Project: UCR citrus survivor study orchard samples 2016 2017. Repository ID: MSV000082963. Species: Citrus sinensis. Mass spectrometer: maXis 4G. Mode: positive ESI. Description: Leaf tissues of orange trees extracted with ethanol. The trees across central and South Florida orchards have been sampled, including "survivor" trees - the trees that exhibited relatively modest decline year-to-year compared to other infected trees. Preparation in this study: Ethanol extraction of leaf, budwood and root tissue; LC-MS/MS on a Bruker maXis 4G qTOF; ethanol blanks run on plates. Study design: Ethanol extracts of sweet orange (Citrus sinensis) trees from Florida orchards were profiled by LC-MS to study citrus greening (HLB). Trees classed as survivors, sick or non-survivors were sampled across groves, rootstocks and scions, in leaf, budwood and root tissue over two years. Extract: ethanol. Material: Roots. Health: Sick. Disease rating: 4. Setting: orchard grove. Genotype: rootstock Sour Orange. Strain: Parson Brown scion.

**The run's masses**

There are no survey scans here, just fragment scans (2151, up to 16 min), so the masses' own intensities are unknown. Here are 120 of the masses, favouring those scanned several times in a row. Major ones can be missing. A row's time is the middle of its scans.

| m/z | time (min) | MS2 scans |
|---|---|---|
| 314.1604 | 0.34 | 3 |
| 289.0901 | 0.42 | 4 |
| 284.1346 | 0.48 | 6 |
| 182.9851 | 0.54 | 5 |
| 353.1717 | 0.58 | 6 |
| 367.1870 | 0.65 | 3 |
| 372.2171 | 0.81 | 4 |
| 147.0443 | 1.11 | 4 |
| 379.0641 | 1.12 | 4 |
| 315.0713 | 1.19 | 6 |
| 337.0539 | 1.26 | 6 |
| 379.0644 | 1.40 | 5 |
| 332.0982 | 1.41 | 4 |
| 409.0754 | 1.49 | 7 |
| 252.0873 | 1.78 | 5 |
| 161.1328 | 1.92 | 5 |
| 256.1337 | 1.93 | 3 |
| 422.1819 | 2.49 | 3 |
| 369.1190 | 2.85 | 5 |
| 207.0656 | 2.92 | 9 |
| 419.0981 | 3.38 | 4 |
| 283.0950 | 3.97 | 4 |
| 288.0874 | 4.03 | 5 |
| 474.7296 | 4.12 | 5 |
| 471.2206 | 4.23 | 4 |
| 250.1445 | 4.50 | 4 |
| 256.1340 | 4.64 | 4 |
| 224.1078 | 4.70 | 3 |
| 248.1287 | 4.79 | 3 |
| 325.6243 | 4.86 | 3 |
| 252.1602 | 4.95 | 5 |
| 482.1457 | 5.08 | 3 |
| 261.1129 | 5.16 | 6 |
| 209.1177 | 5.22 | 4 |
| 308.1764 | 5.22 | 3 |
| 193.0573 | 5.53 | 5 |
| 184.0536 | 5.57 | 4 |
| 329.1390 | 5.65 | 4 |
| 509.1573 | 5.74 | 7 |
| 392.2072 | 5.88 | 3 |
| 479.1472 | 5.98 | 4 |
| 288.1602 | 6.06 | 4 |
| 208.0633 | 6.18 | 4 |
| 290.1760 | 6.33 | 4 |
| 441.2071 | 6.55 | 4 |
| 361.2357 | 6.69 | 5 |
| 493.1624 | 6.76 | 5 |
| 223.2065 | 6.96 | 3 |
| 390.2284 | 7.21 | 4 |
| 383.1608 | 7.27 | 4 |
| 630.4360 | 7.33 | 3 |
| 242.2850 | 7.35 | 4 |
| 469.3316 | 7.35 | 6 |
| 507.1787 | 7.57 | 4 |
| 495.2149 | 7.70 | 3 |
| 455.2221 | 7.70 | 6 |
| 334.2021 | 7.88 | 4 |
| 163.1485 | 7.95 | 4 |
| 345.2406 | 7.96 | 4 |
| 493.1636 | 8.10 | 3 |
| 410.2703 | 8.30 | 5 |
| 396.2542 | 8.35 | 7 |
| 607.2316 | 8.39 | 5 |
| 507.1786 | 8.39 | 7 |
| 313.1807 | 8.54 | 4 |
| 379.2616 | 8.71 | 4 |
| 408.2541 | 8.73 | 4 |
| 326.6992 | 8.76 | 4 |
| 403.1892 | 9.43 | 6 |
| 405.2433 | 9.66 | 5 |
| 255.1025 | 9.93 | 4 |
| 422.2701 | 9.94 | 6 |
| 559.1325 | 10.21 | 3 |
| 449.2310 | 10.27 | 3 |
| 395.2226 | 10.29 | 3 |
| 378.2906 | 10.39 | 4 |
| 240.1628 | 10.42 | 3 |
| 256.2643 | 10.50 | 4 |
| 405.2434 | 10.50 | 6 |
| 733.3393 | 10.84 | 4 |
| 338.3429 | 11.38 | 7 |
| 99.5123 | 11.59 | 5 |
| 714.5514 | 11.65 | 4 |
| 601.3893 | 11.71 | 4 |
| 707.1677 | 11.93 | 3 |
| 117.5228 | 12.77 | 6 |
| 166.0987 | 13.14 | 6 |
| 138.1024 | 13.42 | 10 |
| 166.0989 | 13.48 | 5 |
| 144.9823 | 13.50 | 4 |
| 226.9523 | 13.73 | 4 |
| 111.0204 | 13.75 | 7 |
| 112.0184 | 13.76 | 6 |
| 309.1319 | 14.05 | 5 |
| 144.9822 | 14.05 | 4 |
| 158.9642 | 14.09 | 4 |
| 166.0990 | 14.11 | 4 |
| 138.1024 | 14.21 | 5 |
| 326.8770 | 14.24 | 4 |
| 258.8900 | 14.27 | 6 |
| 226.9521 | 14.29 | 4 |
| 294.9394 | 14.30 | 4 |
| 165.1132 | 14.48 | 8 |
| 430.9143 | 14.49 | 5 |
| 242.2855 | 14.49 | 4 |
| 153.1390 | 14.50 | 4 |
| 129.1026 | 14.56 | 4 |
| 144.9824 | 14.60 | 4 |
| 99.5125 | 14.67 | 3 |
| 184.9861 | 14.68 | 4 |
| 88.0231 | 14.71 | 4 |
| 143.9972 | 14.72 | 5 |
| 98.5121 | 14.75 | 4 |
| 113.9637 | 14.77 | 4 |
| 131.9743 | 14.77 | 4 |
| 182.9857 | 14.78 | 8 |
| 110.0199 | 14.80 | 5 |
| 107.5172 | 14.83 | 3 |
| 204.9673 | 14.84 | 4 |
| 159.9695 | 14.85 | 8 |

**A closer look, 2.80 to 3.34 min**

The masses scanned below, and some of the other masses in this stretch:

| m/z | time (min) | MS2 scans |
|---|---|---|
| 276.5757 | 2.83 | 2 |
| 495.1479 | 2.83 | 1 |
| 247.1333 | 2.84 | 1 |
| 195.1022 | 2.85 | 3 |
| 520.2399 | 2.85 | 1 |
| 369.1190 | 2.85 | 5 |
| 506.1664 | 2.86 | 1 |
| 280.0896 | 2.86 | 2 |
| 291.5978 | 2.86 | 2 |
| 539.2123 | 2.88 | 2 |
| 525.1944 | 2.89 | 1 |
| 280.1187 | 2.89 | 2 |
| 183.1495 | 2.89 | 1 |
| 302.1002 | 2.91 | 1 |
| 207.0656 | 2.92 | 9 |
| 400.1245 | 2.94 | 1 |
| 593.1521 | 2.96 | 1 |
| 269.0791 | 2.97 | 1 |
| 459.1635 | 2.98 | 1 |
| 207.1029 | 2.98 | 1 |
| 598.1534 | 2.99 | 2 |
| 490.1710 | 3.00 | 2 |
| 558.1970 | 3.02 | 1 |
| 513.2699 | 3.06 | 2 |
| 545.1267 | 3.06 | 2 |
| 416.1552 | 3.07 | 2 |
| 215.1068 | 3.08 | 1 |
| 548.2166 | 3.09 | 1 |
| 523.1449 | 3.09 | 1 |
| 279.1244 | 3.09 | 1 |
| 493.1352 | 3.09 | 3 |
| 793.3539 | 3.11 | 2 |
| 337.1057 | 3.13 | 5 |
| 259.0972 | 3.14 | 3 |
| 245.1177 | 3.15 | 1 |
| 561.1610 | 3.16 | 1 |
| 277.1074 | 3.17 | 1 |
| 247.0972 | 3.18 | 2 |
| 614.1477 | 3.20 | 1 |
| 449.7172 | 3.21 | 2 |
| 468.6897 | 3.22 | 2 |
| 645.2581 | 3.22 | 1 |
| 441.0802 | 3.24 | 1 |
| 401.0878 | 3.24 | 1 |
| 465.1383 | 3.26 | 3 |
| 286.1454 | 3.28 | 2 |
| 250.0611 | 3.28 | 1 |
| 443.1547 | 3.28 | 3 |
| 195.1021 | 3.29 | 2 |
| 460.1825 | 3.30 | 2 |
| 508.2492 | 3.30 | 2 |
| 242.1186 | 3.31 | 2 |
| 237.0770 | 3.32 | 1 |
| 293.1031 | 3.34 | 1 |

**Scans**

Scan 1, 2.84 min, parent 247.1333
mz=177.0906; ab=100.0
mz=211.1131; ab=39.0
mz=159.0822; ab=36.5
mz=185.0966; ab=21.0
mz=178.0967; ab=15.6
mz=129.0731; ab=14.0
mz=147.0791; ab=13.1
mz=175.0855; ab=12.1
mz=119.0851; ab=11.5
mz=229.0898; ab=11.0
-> C15H19O3+; most likely C15H18O3 as [M+H]+. No structure assigned.
Ranked candidates for C15H18O3 [M+H]+:
Aromaticin, C=C1C(=O)OC2CC(C)C3C=CC(=O)C3(C)CC12 10%
(4-methyl-2-prop-1-enyl-1,3-dioxan-4-yl)-phenylmethanone, CC=CC1OCCC(C)(C(=O)c2ccccc2)O1 8%
something else 82%
Fragment ions:
211.1131 C15H15O+
185.0966 C13H13O+
177.0906 C11H13O2+
147.0791 C10H11O+
119.0851 C9H11+

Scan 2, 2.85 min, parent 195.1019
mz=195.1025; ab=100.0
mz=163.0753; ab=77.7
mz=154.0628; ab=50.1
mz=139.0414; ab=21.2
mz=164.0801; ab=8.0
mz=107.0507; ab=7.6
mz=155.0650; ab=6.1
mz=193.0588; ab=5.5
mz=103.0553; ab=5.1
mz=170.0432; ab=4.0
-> C11H15O3+; most likely C11H14O3 as [M+H]+. No structure assigned. A better scan would help confirm this.
Ranked candidates for C11H14O3 [M+H]+:
Methoxyeugenol, C=CCc1cc(OC)c(O)c(OC)c1 21%
2,5-Dimethoxy-4-(2-propenyl)phenol, C=CCc1cc(OC)c(O)cc1OC 5%
C=CCc1cc(O)c(OC)c(OC)c1 4%
something else 70%
Fragment ions:
195.1025 C11H15O3+ (precursor)
163.0753 C10H11O2+
103.0553 C8H7+

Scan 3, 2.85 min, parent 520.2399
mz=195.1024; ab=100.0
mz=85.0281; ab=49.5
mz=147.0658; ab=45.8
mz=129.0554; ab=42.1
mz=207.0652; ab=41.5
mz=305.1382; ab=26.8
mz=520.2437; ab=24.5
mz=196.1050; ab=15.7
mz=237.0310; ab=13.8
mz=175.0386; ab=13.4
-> Tentatively C=CCc1cc(OC)c(OC2OC(COC3OC(C)C(O)C(O)C3O)C(O)C(O)C2O)c(OC)c1 or a related isomer (C23H34O12, [M+NH4]+).
Ranked candidates for C23H34O12 [M+NH4]+:
C=CCc1cc(OC)c(OC2OC(COC3OC(C)C(O)C(O)C3O)C(O)C(O)C2O)c(OC)c1 37%
something else 63%
Fragment ions:
520.2437 C23H38NO12+ (precursor)
207.0652 C11H11O4+
195.1024 C11H15O3+
175.0386 C10H7O3+
147.0658 C6H11O4+
129.0554 C6H9O3+
85.0281 C4H5O2+

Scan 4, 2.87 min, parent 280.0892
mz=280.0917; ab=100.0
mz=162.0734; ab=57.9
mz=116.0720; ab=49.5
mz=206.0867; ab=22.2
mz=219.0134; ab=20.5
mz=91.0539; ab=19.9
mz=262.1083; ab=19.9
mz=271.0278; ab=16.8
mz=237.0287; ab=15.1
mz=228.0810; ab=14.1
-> No confident formula. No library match.

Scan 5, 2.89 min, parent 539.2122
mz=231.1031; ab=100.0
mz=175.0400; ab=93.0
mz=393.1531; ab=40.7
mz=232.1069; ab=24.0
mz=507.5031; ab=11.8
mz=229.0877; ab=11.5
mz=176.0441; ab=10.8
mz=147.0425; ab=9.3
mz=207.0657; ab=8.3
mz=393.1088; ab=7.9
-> C26H35O12+; most likely C26H34O12 as [M+H]+. No structure assigned. Class: Coumarins and derivatives.
Ranked candidates for C26H34O12 [M+H]+:
CC(C)=CCc1c(OC2OC(COC3OC(C)C(O)C(O)C3O)C(O)C(O)C2O)ccc2ccc(=O)oc12 (in silico) 18%
something else 82%
Fragment ions:
393.1531 C20H25O8+
231.1031 C14H15O3+
229.0877 C14H13O3+
207.0657 C11H11O4+
175.0400 C10H7O3+

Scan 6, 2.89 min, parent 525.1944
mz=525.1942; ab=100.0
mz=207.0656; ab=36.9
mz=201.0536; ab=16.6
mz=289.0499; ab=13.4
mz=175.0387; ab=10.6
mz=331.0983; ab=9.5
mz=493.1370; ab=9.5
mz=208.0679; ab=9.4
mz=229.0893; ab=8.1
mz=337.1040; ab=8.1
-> Comes out with scan 3, and together they fit one molecule, C23H34O12, as [M+NH4]+ there and [M+Na]+ here. Tentatively C=CCc1cc(OC)c(OC2OC(COC3OC(C)C(O)C(O)C3O)C(O)C(O)C2O)c(OC)c1 or a related isomer (C23H34O12, [M+Na]+). This ion alone may not settle the call.
Fragment ions:
525.1942 C23H34NaO12+ (precursor)
331.0983 C12H20NaO9+
207.0656 C11H11O4+
175.0387 C10H7O3+

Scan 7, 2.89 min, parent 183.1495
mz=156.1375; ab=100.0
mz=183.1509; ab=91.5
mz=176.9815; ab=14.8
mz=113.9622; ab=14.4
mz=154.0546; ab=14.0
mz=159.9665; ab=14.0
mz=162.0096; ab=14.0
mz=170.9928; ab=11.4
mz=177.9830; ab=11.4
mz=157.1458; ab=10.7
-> C10H19N2O+; most likely C10H18N2O as [M+H]+. No structure assigned. A better scan would help confirm this.
Fragment ions:
183.1509 C10H19N2O+ (precursor)
156.1375 C9H18NO+

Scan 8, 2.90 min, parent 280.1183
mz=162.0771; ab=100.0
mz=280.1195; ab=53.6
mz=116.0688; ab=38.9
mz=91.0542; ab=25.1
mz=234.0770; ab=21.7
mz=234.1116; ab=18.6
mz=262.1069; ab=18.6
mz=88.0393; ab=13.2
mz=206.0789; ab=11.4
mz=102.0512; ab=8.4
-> C14H18NO5+; most likely C14H17NO5 as [M+H]+. No structure assigned. Class: Carboxylic acids and derivatives.
Ranked candidates for C14H17NO5 [M+H]+:
4-ethoxy-4-oxo-2-[(2-phenylacetyl)amino]butanoic acid, CCOC(=O)CC(NC(=O)Cc1ccccc1)C(=O)O 25%
CCOC(=O)C(CC(=O)O)NC(=O)Cc1ccccc1 (in silico) 12%
something else 63%
Fragment ions:
280.1195 C14H18NO5+ (precursor)
262.1069 C14H16NO4+
234.1116 C13H16NO3+
234.0770 C12H12NO4+
162.0771 C6H12NO4+
91.0542 C7H7+
88.0393 C3H6NO2+

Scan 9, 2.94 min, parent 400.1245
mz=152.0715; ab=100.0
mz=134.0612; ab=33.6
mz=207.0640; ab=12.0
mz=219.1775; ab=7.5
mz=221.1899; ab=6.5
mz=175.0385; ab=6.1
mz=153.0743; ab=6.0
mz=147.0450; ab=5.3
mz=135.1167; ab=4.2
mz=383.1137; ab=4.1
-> C17H22NO10+; most likely C17H21NO10 as [M+H]+. No structure assigned. A better scan would help confirm this.
Ranked candidates for C17H21NO10 [M+H]+:
CNc1ccccc1C(=O)OC1OC(COC(=O)CC(=O)O)C(O)C(O)C1O (in silico) 12%
something else 88%
Fragment ions:
207.0640 C11H11O4+
175.0385 C10H7O3+
152.0715 C8H10NO2+
147.0450 C9H7O2+
135.1167 C10H15+
134.0612 C8H8NO+

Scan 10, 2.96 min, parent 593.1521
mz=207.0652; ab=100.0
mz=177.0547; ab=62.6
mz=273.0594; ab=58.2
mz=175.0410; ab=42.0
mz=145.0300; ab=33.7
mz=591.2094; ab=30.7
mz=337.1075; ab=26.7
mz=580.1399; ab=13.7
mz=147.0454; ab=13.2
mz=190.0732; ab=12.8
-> C27H29O15+; most likely C27H28O15 as [M+H]+. No structure assigned. Class: Flavonoids. A better scan would help confirm this.
Fragment ions:
337.1075 C20H17O5+
273.0594 C11H13O8+
207.0652 C11H11O4+
177.0547 C10H9O3+
147.0454 C9H7O2+

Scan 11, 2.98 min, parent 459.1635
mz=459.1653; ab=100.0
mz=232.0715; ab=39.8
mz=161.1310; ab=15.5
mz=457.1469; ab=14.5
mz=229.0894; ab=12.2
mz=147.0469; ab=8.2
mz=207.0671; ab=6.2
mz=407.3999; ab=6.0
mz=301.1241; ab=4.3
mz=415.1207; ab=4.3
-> No confident formula. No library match.

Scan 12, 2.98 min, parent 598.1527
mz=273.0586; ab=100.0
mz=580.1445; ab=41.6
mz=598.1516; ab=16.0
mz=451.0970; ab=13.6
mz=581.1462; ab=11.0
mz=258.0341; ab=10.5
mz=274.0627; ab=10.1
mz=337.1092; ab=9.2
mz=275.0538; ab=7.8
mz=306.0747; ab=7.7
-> Neutral losses: H2O to 580.1445. Tentative formulas, best first: C27H29NNaO13+, score 0.67; C33H28NO8S+, score 0.16. If right, neutral C27H29NO13, [M+Na]+. If C27H29NNaO13+: assigned product ions: 580.1445 C27H27NNaO12+, 451.0970 C22H20NaO9+. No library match.

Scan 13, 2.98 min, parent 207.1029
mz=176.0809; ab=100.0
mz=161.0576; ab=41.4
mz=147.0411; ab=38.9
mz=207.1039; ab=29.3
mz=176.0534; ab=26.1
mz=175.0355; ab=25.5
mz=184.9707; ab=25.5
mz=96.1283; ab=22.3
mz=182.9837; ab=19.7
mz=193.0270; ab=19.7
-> Composition C12H15O3+; not identified further. A better scan would help confirm this. Some main peaks are unassigned, so the spectrum may be mixed.

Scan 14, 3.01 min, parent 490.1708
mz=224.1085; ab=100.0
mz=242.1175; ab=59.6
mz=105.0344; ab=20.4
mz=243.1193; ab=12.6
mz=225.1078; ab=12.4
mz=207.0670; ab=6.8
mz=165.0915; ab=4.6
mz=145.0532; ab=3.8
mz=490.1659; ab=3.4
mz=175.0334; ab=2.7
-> Best ion formula, uncertain: C24H28NO10+.
Fragment ions:
490.1659 C24H28NO10+ (precursor)
242.1175 C15H16NO2+
224.1085 C15H14NO+
207.0670 C11H11O4+
165.0915 C10H13O2+
105.0344 C7H5O+

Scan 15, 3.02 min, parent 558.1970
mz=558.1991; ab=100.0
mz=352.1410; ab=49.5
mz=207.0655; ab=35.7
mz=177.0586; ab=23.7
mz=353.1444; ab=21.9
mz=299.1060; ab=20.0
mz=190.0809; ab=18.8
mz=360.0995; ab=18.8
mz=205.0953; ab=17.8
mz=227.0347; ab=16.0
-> Best ion formula, uncertain: C28H32NO11+. A better scan would help confirm this.
Fragment ions:
558.1991 C28H32NO11+ (precursor)
352.1410 C17H22NO7+
299.1060 C21H15O2+
227.0347 C13H7O4+
207.0655 C11H11O4+

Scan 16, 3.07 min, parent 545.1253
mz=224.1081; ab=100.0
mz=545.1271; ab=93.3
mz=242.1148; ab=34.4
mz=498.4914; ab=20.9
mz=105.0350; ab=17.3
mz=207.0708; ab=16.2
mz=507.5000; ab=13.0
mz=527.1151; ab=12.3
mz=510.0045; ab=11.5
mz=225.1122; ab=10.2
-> Composition C24H26NaO13+; not identified further. This ion alone may not settle the call. Some main peaks are unassigned, so the spectrum may be mixed.

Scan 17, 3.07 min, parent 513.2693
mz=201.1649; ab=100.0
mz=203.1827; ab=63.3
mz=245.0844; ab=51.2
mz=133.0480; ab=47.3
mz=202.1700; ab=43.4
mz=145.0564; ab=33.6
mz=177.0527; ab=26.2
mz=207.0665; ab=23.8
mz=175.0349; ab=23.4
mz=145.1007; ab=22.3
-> Best ion formula, uncertain: C26H41O10+. Some main peaks are unassigned, so the spectrum may be mixed.

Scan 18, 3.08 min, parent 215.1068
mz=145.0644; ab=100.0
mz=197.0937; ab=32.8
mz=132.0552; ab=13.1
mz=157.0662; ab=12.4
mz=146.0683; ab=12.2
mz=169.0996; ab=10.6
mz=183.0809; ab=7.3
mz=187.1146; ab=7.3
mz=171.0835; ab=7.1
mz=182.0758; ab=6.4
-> C14H15O2+; most likely C14H14O2 as [M+H]+. No structure assigned.
Fragment ions:
183.0809 C13H11O+
157.0662 C11H9O+
145.0644 C10H9O+

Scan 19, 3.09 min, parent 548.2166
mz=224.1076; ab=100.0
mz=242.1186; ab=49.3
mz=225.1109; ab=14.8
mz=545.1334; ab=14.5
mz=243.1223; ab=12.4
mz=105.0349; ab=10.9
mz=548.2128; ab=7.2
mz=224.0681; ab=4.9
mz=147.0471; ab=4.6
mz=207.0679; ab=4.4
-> Best ion formula, uncertain: C27H34NO11+. A better scan would help confirm this.
Fragment ions:
548.2128 C27H34NO11+ (precursor)
242.1186 C15H16NO2+
224.1076 C15H14NO+
105.0349 C7H5O+

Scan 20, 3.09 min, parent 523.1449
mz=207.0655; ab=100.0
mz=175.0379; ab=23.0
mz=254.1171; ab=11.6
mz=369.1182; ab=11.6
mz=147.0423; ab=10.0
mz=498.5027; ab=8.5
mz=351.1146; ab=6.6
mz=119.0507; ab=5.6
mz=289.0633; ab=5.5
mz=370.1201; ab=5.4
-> C24H27O13+; most likely C24H26O13 as [M+H]+. No structure assigned. Class: Organooxygen compounds.
Fragment ions:
369.1182 C17H21O9+
207.0655 C11H11O4+
175.0379 C10H7O3+

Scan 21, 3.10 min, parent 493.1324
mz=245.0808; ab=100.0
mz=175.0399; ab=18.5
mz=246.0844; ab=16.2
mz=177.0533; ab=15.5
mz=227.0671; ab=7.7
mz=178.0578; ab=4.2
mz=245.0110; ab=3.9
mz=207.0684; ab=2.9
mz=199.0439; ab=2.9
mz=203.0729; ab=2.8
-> Best ion formula, uncertain: C23H25O12+.
Fragment ions:
245.0808 C14H13O4+
177.0533 C10H9O3+
175.0399 C10H7O3+

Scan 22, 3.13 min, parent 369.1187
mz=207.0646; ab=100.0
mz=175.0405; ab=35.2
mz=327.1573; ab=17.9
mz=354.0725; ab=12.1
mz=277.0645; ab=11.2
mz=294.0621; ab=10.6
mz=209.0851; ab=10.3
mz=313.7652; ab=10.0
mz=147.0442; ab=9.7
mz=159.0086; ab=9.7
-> Best ion formula, uncertain: C17H21O9+. May be an in-source fragment.
Fragment ions:
207.0646 C11H11O4+
175.0405 C10H7O3+
147.0442 C9H7O2+

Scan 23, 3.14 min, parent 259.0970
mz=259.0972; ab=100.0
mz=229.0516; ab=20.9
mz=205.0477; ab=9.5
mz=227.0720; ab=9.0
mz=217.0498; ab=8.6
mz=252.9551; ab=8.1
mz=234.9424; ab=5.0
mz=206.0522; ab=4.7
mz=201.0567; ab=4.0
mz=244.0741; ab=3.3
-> C15H15O4+; most likely C15H14O4 as [M+H]+. No structure assigned.
Ranked candidates for C15H14O4 [M+H]+:
Xanthoxyletin, COc1c2c(cc3oc(=O)ccc13)OC(C)(C)C=C2 24%
5-Methoxyseselin, COc1cc2c(c3oc(=O)ccc13)C=CC(C)(C)O2 7%
something else 69%
Fragment ions:
259.0972 C15H15O4+ (precursor)
229.0516 C13H9O4+
227.0720 C14H11O3+
217.0498 C12H9O4+
205.0477 C11H9O4+

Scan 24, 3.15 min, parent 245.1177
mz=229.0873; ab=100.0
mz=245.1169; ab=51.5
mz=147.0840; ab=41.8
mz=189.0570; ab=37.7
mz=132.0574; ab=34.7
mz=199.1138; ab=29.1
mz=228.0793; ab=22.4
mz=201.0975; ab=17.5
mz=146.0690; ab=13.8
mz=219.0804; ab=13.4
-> Best ion formula, uncertain: C15H17O3+.

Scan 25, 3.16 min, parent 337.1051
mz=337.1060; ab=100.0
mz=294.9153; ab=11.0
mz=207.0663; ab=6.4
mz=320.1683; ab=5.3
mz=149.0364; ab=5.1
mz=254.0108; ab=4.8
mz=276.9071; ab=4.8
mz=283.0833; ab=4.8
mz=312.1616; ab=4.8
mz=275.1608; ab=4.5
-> Best ion formula, uncertain: C20H17O5+. A better scan would help confirm this.

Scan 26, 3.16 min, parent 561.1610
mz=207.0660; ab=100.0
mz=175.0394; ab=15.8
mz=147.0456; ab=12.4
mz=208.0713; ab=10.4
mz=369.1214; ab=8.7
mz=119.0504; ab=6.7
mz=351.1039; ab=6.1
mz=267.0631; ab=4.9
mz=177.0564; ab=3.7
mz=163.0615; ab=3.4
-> C27H29O13+; most likely C27H28O13 as [M+H]+. No structure assigned.
Ranked candidates for C27H28O13 [M+H]+:
COc1cc2ccc(=O)oc2cc1OC1OC(COC(=O)C=Cc2cc(OC)c(O)c(OC)c2)C(O)C(O)C1O (in silico) 12%
5-O-caffeoyl-4-O-sinapoylquinic acid, COc1cc(C=CC(=O)OC2C(O)CC(O)(C(=O)O)CC2OC(=O)C=Cc2ccc(O)c(O)c2)cc(OC)c1O 4%
something else 84%
Fragment ions:
369.1214 C17H21O9+
351.1039 C24H15O3+
267.0631 C16H11O4+
207.0660 C11H11O4+
175.0394 C10H7O3+
119.0504 C8H7O+

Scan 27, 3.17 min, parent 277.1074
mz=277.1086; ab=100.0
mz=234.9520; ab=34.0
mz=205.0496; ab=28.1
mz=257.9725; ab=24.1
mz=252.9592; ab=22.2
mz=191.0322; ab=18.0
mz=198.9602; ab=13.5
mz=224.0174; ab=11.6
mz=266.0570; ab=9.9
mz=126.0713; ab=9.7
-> Best ion formula, uncertain: C15H17O5+.

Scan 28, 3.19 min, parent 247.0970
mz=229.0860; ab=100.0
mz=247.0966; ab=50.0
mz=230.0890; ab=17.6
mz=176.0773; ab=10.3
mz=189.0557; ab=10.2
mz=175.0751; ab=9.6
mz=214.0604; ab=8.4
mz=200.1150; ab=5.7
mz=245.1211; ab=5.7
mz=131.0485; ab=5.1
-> C14H15O4+; most likely C14H14O4 as [M+H]+. No structure assigned.
Fragment ions:
247.0966 C14H15O4+ (precursor)
229.0860 C14H13O3+
189.0557 C11H9O3+
175.0751 C11H11O2+
131.0485 C9H7O+

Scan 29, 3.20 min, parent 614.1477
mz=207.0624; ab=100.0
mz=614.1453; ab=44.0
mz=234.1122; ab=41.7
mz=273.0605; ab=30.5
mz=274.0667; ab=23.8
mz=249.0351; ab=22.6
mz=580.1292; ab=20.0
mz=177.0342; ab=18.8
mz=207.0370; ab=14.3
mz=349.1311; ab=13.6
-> Tentative formulas, best first: C27H29NNaO14+, score 0.20. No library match.

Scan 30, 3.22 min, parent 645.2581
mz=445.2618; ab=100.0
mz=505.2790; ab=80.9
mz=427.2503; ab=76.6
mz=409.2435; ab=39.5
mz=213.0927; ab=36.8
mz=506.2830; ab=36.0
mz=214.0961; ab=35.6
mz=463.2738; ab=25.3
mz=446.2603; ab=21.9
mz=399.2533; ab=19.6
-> C30H45O13S+; most likely C30H44O13S as [M+H]+. No structure assigned.

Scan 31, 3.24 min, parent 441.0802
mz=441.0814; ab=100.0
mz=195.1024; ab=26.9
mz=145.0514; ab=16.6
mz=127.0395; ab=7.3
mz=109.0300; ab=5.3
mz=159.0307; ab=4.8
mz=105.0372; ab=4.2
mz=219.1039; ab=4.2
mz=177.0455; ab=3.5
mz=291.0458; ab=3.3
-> Composition C20H18NaO10+; not identified further. This ion alone may not settle the call.

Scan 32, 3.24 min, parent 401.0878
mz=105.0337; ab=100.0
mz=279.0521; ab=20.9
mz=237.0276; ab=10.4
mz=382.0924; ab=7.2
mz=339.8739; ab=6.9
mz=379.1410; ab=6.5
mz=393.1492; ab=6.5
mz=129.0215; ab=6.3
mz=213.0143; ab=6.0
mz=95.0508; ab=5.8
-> Composition C20H17O9+; not identified further. This ion alone may not settle the call.
Fragment ions:
279.0521 C13H11O7+
105.0337 C7H5O+

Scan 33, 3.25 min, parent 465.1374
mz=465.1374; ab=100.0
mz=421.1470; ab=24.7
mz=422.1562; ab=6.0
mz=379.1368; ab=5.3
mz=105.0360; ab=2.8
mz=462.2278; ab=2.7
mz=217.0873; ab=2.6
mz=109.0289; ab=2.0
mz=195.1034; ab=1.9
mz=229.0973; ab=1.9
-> C20H26NaO11+; most likely C20H26O11 as [M+Na]+. No structure assigned. A better scan would help confirm this.
Ranked candidates for C20H26O11 [M+Na]+:
CC=Cc1cc(OC)c(OC2OC(COC(=O)CC(=O)O)C(O)C(O)C2O)c(OC)c1 (in silico) 14%
something else 86%
Fragment ions:
465.1374 C20H26NaO11+ (precursor)
421.1470 C19H26NaO9+
379.1368 C17H24NaO8+
217.0873 C13H13O3+
109.0289 C6H5O2+

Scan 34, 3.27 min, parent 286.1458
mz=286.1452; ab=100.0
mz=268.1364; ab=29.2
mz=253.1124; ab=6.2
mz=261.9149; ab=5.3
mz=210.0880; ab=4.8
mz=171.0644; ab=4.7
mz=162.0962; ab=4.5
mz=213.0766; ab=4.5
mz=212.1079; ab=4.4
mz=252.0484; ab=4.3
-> Best ion formula, uncertain: C17H20NO3+. A better scan would help confirm this.

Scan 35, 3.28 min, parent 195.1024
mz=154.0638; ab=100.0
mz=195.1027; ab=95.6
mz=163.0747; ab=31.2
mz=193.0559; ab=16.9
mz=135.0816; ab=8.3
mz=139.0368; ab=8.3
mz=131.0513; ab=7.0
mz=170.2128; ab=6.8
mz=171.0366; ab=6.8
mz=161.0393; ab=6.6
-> [M+H]+ of C11H14O3; best candidate, uncertain: Methoxyeugenol, C=CCc1cc(OC)c(O)c(OC)c1. A better scan would help confirm this.
Ranked candidates for C11H14O3 [M+H]+:
Methoxyeugenol, C=CCc1cc(OC)c(O)c(OC)c1 53%
C=CCc1cc(O)c(OC)c(OC)c1 11%
something else 36%
Fragment ions:
195.1027 C11H15O3+ (precursor)
163.0747 C10H11O2+
135.0816 C9H11O+

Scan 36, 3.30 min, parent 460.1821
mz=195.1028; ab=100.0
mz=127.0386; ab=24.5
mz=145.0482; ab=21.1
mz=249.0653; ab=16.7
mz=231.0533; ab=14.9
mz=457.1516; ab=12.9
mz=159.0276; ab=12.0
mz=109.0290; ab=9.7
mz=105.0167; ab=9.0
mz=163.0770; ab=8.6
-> Comes out with scan 33, and together they fit one molecule, C20H26O11, as [M+Na]+ there and [M+NH4]+ here. That would make the ion C20H30NO11+.
Fragment ions:
195.1028 C11H15O3+
159.0276 C6H7O5+
145.0482 C6H9O4+
127.0386 C6H7O3+
109.0290 C6H5O2+

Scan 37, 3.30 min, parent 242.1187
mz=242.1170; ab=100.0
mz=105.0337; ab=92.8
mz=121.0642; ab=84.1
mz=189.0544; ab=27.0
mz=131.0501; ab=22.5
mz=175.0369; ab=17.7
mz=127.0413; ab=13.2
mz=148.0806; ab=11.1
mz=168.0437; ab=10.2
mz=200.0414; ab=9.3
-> Best ion formula, uncertain: C15H16NO2+.
Ranked candidates for C15H15NO2 [M+H]+:
N-Benzoyltyramine, O=C(NCCc1ccc(O)cc1)c1ccccc1 38%
N-benzoyl-2-hydroxyphenethylamine, O=C(NCCc1ccccc1O)c1ccccc1 5%
something else 57%
Fragment ions:
242.1170 C15H16NO2+ (precursor)
168.0437 C11H6NO+
131.0501 C9H7O+
121.0642 C8H9O+
105.0337 C7H5O+

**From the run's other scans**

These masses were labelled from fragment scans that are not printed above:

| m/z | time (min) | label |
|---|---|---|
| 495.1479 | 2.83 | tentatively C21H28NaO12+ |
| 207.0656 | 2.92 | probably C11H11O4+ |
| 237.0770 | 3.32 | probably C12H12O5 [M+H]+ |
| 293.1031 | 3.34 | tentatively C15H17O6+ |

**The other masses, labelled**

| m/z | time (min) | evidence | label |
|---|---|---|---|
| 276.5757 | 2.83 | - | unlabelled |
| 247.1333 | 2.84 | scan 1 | probably C15H18O3 [M+H]+ |
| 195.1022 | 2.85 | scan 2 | probably C11H14O3 [M+H]+ |
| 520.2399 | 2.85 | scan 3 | tentatively C=CCc1cc(OC)c(OC2OC(COC3OC(C)C(O)C(O)C3O)C(O)C(O)C2O)c(OC)c1 or an isomer, C23H34O12 [M+NH4]+ |
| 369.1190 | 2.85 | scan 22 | tentatively C17H21O9+ |
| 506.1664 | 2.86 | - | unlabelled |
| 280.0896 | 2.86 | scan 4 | unlabelled |
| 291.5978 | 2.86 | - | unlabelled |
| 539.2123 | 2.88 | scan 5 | probably C26H34O12 [M+H]+ |
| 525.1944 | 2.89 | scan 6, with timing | probably [M+Na]+ of the molecule that gives 520.2399 (C23H34O12) |
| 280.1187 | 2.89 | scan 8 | probably C14H17NO5 [M+H]+ |
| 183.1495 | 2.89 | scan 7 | probably C10H18N2O [M+H]+ |
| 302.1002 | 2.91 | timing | probably [M+Na]+ of the molecule that gives 280.1187 (C14H17NO5) |
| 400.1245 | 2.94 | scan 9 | probably C17H21NO10 [M+H]+ |
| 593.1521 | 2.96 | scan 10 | probably C27H28O15 [M+H]+ |
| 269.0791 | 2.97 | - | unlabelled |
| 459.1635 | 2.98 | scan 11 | unlabelled |
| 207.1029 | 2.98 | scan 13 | probably C12H15O3+ (the spectrum may be mixed) |
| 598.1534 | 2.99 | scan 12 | unlabelled |
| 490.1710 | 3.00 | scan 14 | tentatively C24H28NO10+ |
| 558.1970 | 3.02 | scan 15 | tentatively C28H32NO11+ |
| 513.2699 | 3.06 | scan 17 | tentatively C26H41O10+ (the spectrum may be mixed) |
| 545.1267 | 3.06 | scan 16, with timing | probably [M+Na]+ of the molecule that gives 523.1449 (C24H26O13) |
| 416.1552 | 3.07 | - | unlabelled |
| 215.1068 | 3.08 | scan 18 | probably C14H14O2 [M+H]+ |
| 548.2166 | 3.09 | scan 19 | tentatively C27H34NO11+ |
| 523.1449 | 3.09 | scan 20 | probably C24H26O13 [M+H]+ |
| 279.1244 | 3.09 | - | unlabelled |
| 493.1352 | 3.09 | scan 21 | tentatively C23H25O12+ |
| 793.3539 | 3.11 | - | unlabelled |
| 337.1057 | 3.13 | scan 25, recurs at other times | tentatively C20H17O5+ (perhaps background, or a peak's tail) |
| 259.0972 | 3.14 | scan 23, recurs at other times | probably C15H14O4 [M+H]+ (perhaps background, or a peak's tail) |
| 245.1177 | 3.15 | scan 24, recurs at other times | tentatively C15H17O3+ (perhaps background, or a peak's tail) |
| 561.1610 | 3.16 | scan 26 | probably C27H28O13 [M+H]+ |
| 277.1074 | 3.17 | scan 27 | tentatively C15H17O5+ |
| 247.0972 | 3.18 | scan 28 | probably C14H14O4 [M+H]+ |
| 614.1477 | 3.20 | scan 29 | unlabelled |
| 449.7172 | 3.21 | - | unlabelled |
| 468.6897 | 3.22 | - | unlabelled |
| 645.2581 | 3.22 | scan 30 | probably C30H44O13S [M+H]+ |
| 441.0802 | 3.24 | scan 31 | probably C20H18NaO10+ |
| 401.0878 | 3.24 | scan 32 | probably C20H17O9+ |
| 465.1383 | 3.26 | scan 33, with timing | probably [M+Na]+ of the molecule that gives 460.1825 (C20H26O11) |
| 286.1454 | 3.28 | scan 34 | tentatively C17H20NO3+ |
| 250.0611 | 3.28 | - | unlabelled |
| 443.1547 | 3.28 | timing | probably [M+H]+ of the molecule that gives 460.1825 (C20H26O11) |
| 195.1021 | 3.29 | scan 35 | tentatively Methoxyeugenol, C11H14O3 [M+H]+ |
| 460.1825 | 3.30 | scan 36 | probably C20H26O11 [M+NH4]+ |
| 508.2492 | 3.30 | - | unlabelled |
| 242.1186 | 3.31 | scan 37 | tentatively C15H16NO2+ |

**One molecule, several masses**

- At 2.85 min, 2 masses probably come from one molecule, tentatively C=CCc1cc(OC)c(OC2OC(COC3OC(C)C(O)C(O)C3O)C(O)C(O)C2O)c(OC)c1 or an isomer (C23H34O12): 520.2399 [M+NH4]+ and 525.1944 [M+Na]+.
- At 2.89 min, 2 masses probably come from one molecule, C14H17NO5: 280.1187 [M+H]+ and 302.1002 [M+Na]+.
- At 3.09 min, 2 masses probably come from one molecule, C24H26O13: 523.1449 [M+H]+ and 545.1267 [M+Na]+.
- At 3.30 min, 3 masses probably come from one molecule, C20H26O11: 460.1825 [M+NH4]+, 443.1547 [M+H]+ and 465.1383 [M+Na]+.